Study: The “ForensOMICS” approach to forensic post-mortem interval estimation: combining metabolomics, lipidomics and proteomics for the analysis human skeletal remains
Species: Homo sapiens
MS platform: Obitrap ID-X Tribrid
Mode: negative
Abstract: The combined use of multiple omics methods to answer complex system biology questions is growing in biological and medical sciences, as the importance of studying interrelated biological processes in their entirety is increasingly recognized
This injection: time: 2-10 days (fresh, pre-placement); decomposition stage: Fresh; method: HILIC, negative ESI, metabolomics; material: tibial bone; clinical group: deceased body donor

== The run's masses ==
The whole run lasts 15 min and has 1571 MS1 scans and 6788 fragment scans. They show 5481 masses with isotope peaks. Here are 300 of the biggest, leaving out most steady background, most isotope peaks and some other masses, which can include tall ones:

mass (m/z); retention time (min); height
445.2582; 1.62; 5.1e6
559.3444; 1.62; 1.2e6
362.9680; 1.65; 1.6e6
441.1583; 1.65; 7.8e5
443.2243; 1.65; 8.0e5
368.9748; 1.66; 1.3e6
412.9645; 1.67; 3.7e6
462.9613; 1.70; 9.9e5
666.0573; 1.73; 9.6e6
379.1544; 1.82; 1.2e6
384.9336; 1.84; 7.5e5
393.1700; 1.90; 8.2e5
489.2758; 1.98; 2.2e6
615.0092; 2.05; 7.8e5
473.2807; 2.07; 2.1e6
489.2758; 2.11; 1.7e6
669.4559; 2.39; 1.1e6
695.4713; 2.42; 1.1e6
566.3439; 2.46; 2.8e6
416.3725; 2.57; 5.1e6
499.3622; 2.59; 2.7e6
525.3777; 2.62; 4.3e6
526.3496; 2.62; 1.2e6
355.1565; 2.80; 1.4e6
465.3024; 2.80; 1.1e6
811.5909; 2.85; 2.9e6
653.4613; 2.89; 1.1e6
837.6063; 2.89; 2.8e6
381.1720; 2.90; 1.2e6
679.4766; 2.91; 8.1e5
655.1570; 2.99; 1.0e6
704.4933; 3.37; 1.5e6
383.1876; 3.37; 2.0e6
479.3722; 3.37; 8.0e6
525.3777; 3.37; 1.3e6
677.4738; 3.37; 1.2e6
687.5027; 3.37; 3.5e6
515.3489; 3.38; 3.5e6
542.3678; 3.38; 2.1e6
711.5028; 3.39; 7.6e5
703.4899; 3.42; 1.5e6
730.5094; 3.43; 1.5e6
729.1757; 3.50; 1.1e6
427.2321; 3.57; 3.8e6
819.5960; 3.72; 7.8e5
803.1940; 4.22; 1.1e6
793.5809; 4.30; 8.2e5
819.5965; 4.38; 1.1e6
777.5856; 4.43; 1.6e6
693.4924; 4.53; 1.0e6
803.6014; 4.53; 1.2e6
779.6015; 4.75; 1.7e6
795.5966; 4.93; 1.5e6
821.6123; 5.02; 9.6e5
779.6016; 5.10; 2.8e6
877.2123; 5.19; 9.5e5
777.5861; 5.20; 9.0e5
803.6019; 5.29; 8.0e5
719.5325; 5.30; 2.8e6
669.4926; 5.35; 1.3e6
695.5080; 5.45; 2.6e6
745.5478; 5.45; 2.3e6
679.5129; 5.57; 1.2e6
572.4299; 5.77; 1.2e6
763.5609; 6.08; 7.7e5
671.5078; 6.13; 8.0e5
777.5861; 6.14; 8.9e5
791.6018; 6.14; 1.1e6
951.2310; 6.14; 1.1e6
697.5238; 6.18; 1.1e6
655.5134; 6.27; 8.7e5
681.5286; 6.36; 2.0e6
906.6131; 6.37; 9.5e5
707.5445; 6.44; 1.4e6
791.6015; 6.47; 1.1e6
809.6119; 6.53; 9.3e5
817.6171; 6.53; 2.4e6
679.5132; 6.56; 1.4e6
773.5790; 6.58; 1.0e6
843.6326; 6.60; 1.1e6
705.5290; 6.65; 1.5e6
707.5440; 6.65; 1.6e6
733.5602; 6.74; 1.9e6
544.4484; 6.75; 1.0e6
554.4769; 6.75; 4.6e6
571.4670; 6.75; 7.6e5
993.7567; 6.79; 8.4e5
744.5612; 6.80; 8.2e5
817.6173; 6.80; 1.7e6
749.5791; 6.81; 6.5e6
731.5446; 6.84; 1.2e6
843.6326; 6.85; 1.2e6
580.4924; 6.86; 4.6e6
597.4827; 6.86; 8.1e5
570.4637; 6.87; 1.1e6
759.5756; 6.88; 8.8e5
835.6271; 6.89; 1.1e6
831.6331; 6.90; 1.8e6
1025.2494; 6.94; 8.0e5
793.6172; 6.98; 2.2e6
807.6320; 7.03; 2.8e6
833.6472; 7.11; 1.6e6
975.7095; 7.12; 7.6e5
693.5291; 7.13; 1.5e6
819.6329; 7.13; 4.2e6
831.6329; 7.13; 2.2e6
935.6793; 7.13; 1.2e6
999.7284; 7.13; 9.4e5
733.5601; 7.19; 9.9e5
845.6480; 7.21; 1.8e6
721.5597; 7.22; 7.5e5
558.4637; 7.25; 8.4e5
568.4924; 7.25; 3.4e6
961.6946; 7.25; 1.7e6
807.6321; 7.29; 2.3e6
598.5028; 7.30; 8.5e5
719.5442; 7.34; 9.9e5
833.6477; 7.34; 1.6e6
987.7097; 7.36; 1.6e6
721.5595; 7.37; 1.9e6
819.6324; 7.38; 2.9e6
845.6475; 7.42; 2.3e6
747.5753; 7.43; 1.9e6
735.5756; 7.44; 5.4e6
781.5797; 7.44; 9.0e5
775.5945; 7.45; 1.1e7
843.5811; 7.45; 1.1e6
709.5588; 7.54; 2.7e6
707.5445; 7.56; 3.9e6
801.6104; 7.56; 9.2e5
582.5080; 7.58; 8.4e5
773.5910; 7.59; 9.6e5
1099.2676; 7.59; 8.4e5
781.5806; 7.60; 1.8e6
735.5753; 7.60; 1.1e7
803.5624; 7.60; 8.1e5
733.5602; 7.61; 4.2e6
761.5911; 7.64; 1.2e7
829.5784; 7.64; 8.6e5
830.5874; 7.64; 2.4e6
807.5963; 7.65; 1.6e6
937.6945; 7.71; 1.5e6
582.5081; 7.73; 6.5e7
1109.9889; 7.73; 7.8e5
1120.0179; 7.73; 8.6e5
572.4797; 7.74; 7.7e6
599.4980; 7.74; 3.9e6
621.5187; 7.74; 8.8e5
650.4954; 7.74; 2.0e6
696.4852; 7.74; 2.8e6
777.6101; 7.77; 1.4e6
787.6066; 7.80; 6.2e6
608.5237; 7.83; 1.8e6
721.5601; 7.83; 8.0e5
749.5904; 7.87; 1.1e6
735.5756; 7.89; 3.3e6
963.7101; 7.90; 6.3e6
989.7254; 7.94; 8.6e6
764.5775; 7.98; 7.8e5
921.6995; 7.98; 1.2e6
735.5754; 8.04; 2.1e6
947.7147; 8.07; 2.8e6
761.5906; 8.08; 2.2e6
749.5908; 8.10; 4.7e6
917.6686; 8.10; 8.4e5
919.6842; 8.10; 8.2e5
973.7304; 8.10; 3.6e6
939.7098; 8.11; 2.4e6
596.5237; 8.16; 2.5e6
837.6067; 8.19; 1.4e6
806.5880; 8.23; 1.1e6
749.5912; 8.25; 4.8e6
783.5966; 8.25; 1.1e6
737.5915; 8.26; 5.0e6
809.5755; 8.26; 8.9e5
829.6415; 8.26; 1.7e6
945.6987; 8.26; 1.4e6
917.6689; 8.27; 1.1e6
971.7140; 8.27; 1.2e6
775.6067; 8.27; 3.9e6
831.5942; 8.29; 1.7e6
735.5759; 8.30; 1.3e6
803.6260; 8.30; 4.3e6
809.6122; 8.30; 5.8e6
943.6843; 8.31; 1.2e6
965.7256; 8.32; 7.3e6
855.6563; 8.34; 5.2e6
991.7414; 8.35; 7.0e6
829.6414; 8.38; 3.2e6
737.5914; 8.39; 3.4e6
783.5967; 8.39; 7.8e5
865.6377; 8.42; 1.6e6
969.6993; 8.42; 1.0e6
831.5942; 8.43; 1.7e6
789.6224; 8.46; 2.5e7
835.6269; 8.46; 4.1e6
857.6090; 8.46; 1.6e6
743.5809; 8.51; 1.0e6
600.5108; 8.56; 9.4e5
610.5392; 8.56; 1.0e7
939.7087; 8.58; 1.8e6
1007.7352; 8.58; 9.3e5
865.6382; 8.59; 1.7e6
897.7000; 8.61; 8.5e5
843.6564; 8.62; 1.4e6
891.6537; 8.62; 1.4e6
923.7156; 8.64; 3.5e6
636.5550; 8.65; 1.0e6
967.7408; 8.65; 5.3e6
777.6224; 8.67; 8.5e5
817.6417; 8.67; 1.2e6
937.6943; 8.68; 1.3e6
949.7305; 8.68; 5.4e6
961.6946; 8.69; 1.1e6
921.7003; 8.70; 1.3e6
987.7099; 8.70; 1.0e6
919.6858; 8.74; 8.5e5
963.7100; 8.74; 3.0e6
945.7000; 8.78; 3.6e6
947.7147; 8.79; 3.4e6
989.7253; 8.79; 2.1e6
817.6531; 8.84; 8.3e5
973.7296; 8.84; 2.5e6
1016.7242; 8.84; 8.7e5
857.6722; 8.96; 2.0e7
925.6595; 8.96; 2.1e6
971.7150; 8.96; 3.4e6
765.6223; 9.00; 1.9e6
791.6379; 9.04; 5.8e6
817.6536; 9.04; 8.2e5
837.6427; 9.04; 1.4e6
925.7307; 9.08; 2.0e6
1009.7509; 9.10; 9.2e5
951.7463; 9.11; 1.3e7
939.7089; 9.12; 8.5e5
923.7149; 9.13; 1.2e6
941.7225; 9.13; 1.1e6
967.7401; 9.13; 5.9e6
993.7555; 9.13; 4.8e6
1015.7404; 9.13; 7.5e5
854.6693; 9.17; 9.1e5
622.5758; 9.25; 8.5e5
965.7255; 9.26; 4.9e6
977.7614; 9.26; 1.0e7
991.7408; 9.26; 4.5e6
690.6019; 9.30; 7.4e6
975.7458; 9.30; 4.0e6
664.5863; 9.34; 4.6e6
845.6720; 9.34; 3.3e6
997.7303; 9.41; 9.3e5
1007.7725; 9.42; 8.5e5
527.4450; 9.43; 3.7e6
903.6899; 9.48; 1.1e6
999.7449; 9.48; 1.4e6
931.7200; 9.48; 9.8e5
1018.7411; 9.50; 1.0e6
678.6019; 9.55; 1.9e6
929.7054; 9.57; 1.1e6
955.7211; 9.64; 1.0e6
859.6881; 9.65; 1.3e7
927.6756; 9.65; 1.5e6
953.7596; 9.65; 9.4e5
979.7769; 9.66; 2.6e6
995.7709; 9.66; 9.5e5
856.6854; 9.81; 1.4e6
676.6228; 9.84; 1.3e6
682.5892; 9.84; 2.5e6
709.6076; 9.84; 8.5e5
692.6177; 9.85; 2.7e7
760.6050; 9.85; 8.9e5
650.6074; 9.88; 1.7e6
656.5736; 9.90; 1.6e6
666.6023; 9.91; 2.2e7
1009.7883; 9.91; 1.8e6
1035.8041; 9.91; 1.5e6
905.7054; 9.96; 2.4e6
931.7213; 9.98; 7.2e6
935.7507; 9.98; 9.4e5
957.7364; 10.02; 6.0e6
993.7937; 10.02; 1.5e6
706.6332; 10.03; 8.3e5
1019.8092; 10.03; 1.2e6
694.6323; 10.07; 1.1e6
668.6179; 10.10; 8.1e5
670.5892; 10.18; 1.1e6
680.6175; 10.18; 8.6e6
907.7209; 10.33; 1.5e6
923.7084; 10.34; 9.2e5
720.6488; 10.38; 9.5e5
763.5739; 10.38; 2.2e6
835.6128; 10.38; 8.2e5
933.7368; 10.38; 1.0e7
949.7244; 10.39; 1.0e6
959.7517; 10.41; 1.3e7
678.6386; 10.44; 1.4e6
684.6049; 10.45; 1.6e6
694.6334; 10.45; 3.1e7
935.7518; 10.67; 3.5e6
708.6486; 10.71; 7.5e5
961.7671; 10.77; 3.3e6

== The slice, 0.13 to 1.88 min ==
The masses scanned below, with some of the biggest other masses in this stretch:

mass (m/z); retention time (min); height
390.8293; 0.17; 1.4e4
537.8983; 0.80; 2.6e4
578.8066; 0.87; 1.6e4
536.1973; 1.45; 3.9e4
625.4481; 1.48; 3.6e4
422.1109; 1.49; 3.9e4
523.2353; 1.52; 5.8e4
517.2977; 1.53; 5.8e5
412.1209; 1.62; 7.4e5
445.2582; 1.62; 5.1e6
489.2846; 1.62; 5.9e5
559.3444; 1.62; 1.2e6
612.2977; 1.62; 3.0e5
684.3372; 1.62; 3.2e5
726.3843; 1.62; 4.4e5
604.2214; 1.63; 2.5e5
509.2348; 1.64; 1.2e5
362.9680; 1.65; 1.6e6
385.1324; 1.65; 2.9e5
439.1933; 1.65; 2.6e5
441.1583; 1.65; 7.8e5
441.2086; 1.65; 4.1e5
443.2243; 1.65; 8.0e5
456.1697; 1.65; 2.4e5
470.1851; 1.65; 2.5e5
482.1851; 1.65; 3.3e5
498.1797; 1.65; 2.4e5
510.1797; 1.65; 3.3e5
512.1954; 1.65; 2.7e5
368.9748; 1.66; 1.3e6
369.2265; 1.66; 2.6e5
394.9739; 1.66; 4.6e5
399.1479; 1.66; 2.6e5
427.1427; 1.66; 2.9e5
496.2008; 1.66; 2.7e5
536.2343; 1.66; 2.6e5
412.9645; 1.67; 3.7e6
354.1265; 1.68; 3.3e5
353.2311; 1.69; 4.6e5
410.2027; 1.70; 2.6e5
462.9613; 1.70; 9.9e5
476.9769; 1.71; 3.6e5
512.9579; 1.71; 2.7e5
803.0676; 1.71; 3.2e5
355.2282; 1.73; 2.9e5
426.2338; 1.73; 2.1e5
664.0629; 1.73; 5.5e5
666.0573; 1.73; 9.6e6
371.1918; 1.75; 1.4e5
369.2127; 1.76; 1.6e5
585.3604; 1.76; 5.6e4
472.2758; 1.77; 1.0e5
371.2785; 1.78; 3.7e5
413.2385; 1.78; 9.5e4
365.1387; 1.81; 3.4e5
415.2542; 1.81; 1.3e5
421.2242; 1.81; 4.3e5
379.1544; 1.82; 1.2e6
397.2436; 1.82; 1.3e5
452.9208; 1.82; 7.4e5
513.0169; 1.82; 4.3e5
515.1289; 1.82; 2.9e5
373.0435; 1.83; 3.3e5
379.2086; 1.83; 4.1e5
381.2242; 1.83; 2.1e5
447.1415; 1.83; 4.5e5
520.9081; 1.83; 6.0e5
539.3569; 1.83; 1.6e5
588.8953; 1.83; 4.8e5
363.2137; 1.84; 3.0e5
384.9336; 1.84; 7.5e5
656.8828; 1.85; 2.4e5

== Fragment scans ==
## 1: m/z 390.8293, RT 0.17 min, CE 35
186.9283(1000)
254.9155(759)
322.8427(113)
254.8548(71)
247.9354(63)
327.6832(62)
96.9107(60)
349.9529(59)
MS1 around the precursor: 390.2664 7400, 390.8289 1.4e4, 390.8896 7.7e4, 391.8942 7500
Likely inorganic or metal-containing ion. The spectrum may be mixed.

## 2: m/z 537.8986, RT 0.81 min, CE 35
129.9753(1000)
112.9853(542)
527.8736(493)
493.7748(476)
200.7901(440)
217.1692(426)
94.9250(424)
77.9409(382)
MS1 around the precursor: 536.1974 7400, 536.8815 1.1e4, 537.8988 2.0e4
Likely inorganic or metal-containing ion.

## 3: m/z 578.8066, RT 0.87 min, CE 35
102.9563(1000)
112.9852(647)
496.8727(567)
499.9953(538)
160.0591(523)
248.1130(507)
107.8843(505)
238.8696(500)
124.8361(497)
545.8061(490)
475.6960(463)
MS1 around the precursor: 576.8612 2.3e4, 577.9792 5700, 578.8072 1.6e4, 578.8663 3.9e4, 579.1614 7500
Likely inorganic or metal-containing ion. The spectrum may be mixed.

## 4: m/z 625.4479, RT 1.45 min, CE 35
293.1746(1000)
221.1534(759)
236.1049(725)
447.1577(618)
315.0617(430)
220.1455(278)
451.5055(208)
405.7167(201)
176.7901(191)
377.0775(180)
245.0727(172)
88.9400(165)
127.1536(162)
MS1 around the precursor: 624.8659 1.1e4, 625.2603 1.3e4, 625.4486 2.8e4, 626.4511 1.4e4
Tentative formulas, best first: C32H66O9P-, score 0.17.

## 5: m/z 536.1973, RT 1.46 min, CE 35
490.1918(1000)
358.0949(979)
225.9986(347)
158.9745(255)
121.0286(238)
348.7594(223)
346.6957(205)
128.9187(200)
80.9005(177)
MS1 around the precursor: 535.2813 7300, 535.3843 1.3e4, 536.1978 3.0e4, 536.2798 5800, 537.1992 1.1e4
Precursor loses CH2O2 to 490.1918. Tentative formulas, best first: C26H34NO9S-, score 0.11.

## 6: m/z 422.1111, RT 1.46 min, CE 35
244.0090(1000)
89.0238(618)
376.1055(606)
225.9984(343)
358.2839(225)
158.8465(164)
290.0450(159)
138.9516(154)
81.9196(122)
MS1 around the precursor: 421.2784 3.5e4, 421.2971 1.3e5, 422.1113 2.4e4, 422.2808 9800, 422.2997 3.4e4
Precursor loses CH2O2 to 376.1055. Tentative formulas, best first: C19H20NO10-, score 0.30; C16H26NO8P2-, score 0.15. The spectrum may be mixed.

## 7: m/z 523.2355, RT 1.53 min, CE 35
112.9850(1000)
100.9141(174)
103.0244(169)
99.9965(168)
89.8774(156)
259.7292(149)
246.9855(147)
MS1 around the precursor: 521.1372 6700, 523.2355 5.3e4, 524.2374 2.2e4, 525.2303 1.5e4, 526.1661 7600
Tentative formulas, best first: C28H35ClF3N2O2-, score 0.36.

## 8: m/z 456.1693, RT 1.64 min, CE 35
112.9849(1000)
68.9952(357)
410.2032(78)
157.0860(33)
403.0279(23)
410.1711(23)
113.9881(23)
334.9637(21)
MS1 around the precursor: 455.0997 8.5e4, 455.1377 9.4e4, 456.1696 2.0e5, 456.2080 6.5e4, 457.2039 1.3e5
No annotation.

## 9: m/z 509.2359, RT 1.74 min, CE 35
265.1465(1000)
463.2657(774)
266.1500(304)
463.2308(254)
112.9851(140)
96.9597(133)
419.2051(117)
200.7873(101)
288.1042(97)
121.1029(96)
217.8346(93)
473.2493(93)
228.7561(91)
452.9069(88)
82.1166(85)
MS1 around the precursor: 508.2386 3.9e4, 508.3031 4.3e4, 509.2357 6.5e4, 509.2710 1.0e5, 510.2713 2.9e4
Unassigned. The spectrum may be mixed.

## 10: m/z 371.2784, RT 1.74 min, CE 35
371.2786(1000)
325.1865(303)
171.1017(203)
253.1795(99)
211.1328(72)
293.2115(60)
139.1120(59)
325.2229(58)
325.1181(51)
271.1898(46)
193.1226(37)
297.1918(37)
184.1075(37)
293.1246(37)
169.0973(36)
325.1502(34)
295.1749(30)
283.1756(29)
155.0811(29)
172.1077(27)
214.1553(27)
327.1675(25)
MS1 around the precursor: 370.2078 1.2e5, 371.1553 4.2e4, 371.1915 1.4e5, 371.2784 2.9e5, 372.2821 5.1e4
Likely formula C21H40O5 ([M-H]-, ion C21H39O5-). The spectrum may be mixed.

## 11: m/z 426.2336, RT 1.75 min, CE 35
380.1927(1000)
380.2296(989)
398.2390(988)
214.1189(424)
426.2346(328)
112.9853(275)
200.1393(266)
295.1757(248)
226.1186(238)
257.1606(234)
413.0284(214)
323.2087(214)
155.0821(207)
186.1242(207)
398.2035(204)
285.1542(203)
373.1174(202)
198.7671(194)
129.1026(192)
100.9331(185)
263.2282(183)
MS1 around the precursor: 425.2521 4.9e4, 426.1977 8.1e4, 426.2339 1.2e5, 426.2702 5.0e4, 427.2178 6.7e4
Precursor loses CO to 398.2390, CH2O2 to 380.2296, C2H6O to 380.1927. The spectrum may be mixed.

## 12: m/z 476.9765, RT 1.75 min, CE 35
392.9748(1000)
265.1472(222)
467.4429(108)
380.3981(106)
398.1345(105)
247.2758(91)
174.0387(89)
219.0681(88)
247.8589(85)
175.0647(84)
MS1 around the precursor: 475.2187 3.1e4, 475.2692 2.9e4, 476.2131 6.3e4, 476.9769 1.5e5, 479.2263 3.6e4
Likely inorganic or metal-containing ion. A better scan would help confirm this.

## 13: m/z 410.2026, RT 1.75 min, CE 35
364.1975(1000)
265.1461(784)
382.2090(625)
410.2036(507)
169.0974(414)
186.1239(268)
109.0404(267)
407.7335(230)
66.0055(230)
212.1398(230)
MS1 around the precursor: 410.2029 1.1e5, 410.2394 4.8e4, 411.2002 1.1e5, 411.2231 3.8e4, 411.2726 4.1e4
Precursor loses CO to 382.2090, CH2O2 to 364.1975.

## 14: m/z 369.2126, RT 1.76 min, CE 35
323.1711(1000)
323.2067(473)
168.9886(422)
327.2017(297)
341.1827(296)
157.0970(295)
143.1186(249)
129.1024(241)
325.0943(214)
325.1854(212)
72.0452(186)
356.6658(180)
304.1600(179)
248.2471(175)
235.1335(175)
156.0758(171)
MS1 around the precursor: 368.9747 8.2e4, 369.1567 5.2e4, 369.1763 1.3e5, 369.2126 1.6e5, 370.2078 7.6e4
Precursor loses CH2O2 to 323.2067, C2H6O to 323.1711. The spectrum may be mixed.

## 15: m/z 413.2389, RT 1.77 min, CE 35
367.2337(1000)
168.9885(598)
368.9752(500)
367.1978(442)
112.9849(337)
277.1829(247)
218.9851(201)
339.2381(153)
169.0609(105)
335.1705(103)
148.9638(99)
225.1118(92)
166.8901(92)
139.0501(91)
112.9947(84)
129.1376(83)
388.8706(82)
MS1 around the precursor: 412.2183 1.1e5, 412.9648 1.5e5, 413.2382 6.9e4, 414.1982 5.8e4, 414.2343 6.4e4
Precursor loses CH2O2 to 367.2337, C2H6O to 367.1978. The spectrum may be mixed.

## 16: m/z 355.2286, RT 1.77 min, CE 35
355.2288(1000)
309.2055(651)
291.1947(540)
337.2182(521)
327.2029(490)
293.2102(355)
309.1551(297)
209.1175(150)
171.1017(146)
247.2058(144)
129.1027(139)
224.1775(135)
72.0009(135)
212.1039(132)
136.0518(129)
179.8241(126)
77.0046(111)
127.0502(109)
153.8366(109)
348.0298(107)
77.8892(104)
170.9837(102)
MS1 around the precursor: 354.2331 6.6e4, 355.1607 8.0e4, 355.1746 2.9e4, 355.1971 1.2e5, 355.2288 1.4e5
Best ion formula, uncertain: C20H33O5-. The selected precursor is its M+2 isotope peak. The spectrum may be mixed.

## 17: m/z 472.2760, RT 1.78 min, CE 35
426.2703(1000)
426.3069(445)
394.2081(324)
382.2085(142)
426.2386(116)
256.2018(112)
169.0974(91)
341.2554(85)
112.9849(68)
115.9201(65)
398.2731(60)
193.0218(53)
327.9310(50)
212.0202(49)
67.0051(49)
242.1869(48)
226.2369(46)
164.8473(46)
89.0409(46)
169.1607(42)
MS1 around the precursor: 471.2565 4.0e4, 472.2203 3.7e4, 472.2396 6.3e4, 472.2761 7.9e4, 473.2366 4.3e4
Best ion formula, uncertain: C21H38N5O7-. A better scan would help confirm this. The spectrum may be mixed.
Peak assignments: m/z 426.2703 C20H36N5O5-; m/z 394.2081 C18H28N5O5-; m/z 382.2085 C17H28N5O5-; m/z 341.2554 C17H33N4O3-; m/z 256.2018 C13H26N3O2-; m/z 242.1869 C12H24N3O2-; m/z 169.1607 C11H21O-; m/z 169.0974 C8H13N2O2-

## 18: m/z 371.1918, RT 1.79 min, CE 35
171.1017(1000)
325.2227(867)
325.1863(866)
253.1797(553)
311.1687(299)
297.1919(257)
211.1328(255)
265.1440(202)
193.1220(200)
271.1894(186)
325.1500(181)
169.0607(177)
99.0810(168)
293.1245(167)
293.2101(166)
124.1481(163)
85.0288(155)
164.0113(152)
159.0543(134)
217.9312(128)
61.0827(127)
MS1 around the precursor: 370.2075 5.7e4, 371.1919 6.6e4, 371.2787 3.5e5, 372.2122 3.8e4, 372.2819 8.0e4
Best ion formula, uncertain: C16H27N4O6-. The spectrum may be mixed.
Peak assignments: m/z 325.1863 C15H25N4O4-; m/z 325.1500 C14H21N4O5-; m/z 311.1687 C14H23N4O4-; m/z 297.1919 C14H25N4O3-; m/z 293.1245 C13H17N4O4-; m/z 211.1328 C12H19O3-; m/z 193.1220 C12H17O2-; m/z 171.1017 C9H15O3-; m/z 169.0607 C7H9N2O3-; m/z 159.0543 C9H7N2O-; m/z 99.0810 C6H11O-; m/z 85.0288 C4H5O2-

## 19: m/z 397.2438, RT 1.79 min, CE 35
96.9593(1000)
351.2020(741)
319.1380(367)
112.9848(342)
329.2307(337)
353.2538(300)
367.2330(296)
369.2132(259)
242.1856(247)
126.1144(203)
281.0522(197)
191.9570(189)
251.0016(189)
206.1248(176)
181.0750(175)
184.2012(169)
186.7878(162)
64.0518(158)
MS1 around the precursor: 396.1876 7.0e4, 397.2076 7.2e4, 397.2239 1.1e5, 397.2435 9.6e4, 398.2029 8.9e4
Precursor loses CO2 to 353.2538, C2H6O to 351.2020. The spectrum may be mixed.

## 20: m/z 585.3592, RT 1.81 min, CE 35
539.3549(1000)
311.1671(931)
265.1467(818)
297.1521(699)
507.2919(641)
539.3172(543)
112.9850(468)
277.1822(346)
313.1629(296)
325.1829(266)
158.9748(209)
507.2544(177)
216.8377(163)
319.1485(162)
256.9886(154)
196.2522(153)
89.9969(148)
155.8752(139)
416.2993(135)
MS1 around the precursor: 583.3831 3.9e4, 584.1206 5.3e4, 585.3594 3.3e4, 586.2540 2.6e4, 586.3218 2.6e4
Best ion formula, uncertain: C31H53O10-. Another ion of the same compound would help confirm this.
Peak assignments: m/z 539.3549 C30H51O8-; m/z 539.3172 C29H47O9-; m/z 507.2919 C28H43O8-; m/z 325.1829 C14H29O8-; m/z 319.1485 C25H19-; m/z 313.1629 C16H25O6-; m/z 297.1521 C12H25O8-; m/z 277.1822 C17H25O3-

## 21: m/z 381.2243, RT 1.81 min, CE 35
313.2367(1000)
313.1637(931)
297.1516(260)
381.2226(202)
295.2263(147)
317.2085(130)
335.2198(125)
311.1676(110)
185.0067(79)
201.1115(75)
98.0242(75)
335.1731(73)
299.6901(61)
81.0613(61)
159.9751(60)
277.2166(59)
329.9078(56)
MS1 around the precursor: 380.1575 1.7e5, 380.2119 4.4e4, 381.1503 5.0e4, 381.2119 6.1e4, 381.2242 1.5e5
Precursor loses C5H8 to 313.1637. The spectrum may be mixed.

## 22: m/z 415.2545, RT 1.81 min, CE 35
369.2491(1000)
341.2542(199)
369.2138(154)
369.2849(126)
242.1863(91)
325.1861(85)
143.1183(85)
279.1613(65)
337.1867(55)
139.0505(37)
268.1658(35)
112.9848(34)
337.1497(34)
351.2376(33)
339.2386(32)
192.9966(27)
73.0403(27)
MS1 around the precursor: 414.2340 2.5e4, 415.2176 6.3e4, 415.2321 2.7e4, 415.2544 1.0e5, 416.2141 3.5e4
Precursor loses CH2O2 to 369.2491, C2H6O to 369.2138, C2H2O3 to 341.2542. Tentative formulas, best first: C19H35N4O6-, score 0.16.

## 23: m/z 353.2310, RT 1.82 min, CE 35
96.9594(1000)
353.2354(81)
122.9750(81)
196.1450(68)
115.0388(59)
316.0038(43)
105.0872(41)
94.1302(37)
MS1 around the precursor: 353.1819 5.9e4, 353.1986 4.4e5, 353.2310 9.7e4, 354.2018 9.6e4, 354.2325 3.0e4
Ion formula C20H33O5-; adduct and structure open. A better scan would help confirm this. The spectrum may be mixed.

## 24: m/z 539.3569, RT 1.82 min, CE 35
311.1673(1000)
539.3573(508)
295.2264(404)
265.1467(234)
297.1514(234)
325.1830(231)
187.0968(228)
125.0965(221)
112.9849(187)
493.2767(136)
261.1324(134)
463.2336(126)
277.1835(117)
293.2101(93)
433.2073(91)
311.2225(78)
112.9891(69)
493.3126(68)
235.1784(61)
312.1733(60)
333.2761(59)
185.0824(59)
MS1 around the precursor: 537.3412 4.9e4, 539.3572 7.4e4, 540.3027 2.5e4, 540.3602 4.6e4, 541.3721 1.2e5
Best ion formula, uncertain: C30H51O8-.
Peak assignments: m/z 539.3573 precursor; m/z 493.3126 C28H45O7-; m/z 333.2761 C22H37O2-; m/z 325.1830 C14H29O8-; m/z 311.2225 C18H31O4-; m/z 311.1673 C13H27O8-; m/z 295.2264 C18H31O3-; m/z 293.2101 C18H29O3-; m/z 261.1324 C12H21O6-; m/z 187.0968 C9H15O4-; m/z 185.0824 C9H13O4-; m/z 125.0965 C8H13O-; m/z 112.9891 C4HO4-

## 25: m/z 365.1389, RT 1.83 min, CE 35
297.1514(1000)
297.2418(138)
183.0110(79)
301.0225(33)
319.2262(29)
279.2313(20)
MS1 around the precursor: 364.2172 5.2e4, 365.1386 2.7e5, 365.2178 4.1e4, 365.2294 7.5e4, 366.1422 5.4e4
Tentative formulas, best first: C19H25O5S-, score 0.14.

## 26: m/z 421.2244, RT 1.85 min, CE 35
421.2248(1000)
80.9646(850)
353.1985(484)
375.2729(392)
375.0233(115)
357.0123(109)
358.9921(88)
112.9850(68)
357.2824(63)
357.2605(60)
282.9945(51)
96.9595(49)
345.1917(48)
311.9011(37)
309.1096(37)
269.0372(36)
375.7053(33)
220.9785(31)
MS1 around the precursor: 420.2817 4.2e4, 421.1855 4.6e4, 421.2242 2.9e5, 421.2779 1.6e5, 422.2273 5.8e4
Likely formula C20H38O7S ([M-H]-, ion C20H37O7S-).
Peak assignments: m/z 421.2248 precursor; m/z 357.2605 C20H37O5-; m/z 345.1917 C17H29O7-; m/z 96.9595 HO4S-; m/z 80.9646 HO3S-
Candidates for C20H38O7S [M-H]-, with the chance of each: 26% Docusate, CCCCC(CC)COC(=O)CC(C(=O)OCC(CC)CCCC)S(=O)(=O)O; 10% 1,4-dioctoxy-1,4-dioxobutane-2-sulfonic acid, CCCCCCCCOC(=O)CC(C(=O)OCCCCCCCC)S(=O)(=O)O; 8% 2,3-bis(2-ethylhexyl)-2-sulfobutanedioic acid, CCCCC(CC)CC(C(=O)O)C(CC(CC)CCCC)(C(=O)O)S(=O)(=O)O; 56% not listed

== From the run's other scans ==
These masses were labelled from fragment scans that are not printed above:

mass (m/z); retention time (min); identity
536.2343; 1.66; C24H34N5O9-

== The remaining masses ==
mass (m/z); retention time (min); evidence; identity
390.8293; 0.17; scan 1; probably an inorganic or metal-containing ion
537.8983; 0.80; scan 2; probably an inorganic or metal-containing ion
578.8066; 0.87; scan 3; probably an inorganic or metal-containing ion
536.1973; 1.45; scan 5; no label
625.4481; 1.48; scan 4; no label
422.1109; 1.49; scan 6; no label
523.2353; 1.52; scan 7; no label
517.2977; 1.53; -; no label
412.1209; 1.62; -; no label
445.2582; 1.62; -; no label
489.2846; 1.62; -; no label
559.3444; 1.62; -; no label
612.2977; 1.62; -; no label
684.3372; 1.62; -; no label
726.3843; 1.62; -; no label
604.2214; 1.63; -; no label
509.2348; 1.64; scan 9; no label
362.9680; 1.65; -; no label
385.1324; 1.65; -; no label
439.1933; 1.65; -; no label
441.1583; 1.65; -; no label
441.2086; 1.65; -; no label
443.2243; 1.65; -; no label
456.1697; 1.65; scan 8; no label
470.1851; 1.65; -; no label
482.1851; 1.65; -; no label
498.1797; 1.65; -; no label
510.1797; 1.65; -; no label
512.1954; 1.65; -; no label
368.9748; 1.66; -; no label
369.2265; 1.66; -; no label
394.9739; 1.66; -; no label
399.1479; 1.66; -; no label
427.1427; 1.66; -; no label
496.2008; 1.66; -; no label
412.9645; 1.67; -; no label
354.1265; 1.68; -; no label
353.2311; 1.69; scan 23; probably C20H33O5- (the spectrum may be mixed)
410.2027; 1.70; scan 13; no label
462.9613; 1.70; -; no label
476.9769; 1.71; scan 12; probably an inorganic or metal-containing ion
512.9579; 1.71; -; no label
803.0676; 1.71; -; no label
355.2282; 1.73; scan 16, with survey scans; probably an isotope peak of 353.2311
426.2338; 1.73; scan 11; no label
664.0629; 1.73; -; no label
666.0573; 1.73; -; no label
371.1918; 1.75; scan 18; tentatively C16H27N4O6- (the spectrum may be mixed)
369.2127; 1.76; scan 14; no label
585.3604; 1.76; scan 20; tentatively C31H53O10-
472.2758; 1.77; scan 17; tentatively C21H38N5O7- (the spectrum may be mixed)
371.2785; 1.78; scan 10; probably C21H40O5 [M-H]- (the spectrum may be mixed)
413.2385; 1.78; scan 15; no label
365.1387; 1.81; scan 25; no label
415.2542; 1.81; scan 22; no label
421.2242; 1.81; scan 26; probably C20H38O7S [M-H]-
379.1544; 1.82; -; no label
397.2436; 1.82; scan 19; no label
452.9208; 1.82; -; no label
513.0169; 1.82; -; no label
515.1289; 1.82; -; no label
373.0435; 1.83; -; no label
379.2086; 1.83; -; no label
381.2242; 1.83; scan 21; no label
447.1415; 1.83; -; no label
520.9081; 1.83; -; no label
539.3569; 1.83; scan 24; tentatively C30H51O8-
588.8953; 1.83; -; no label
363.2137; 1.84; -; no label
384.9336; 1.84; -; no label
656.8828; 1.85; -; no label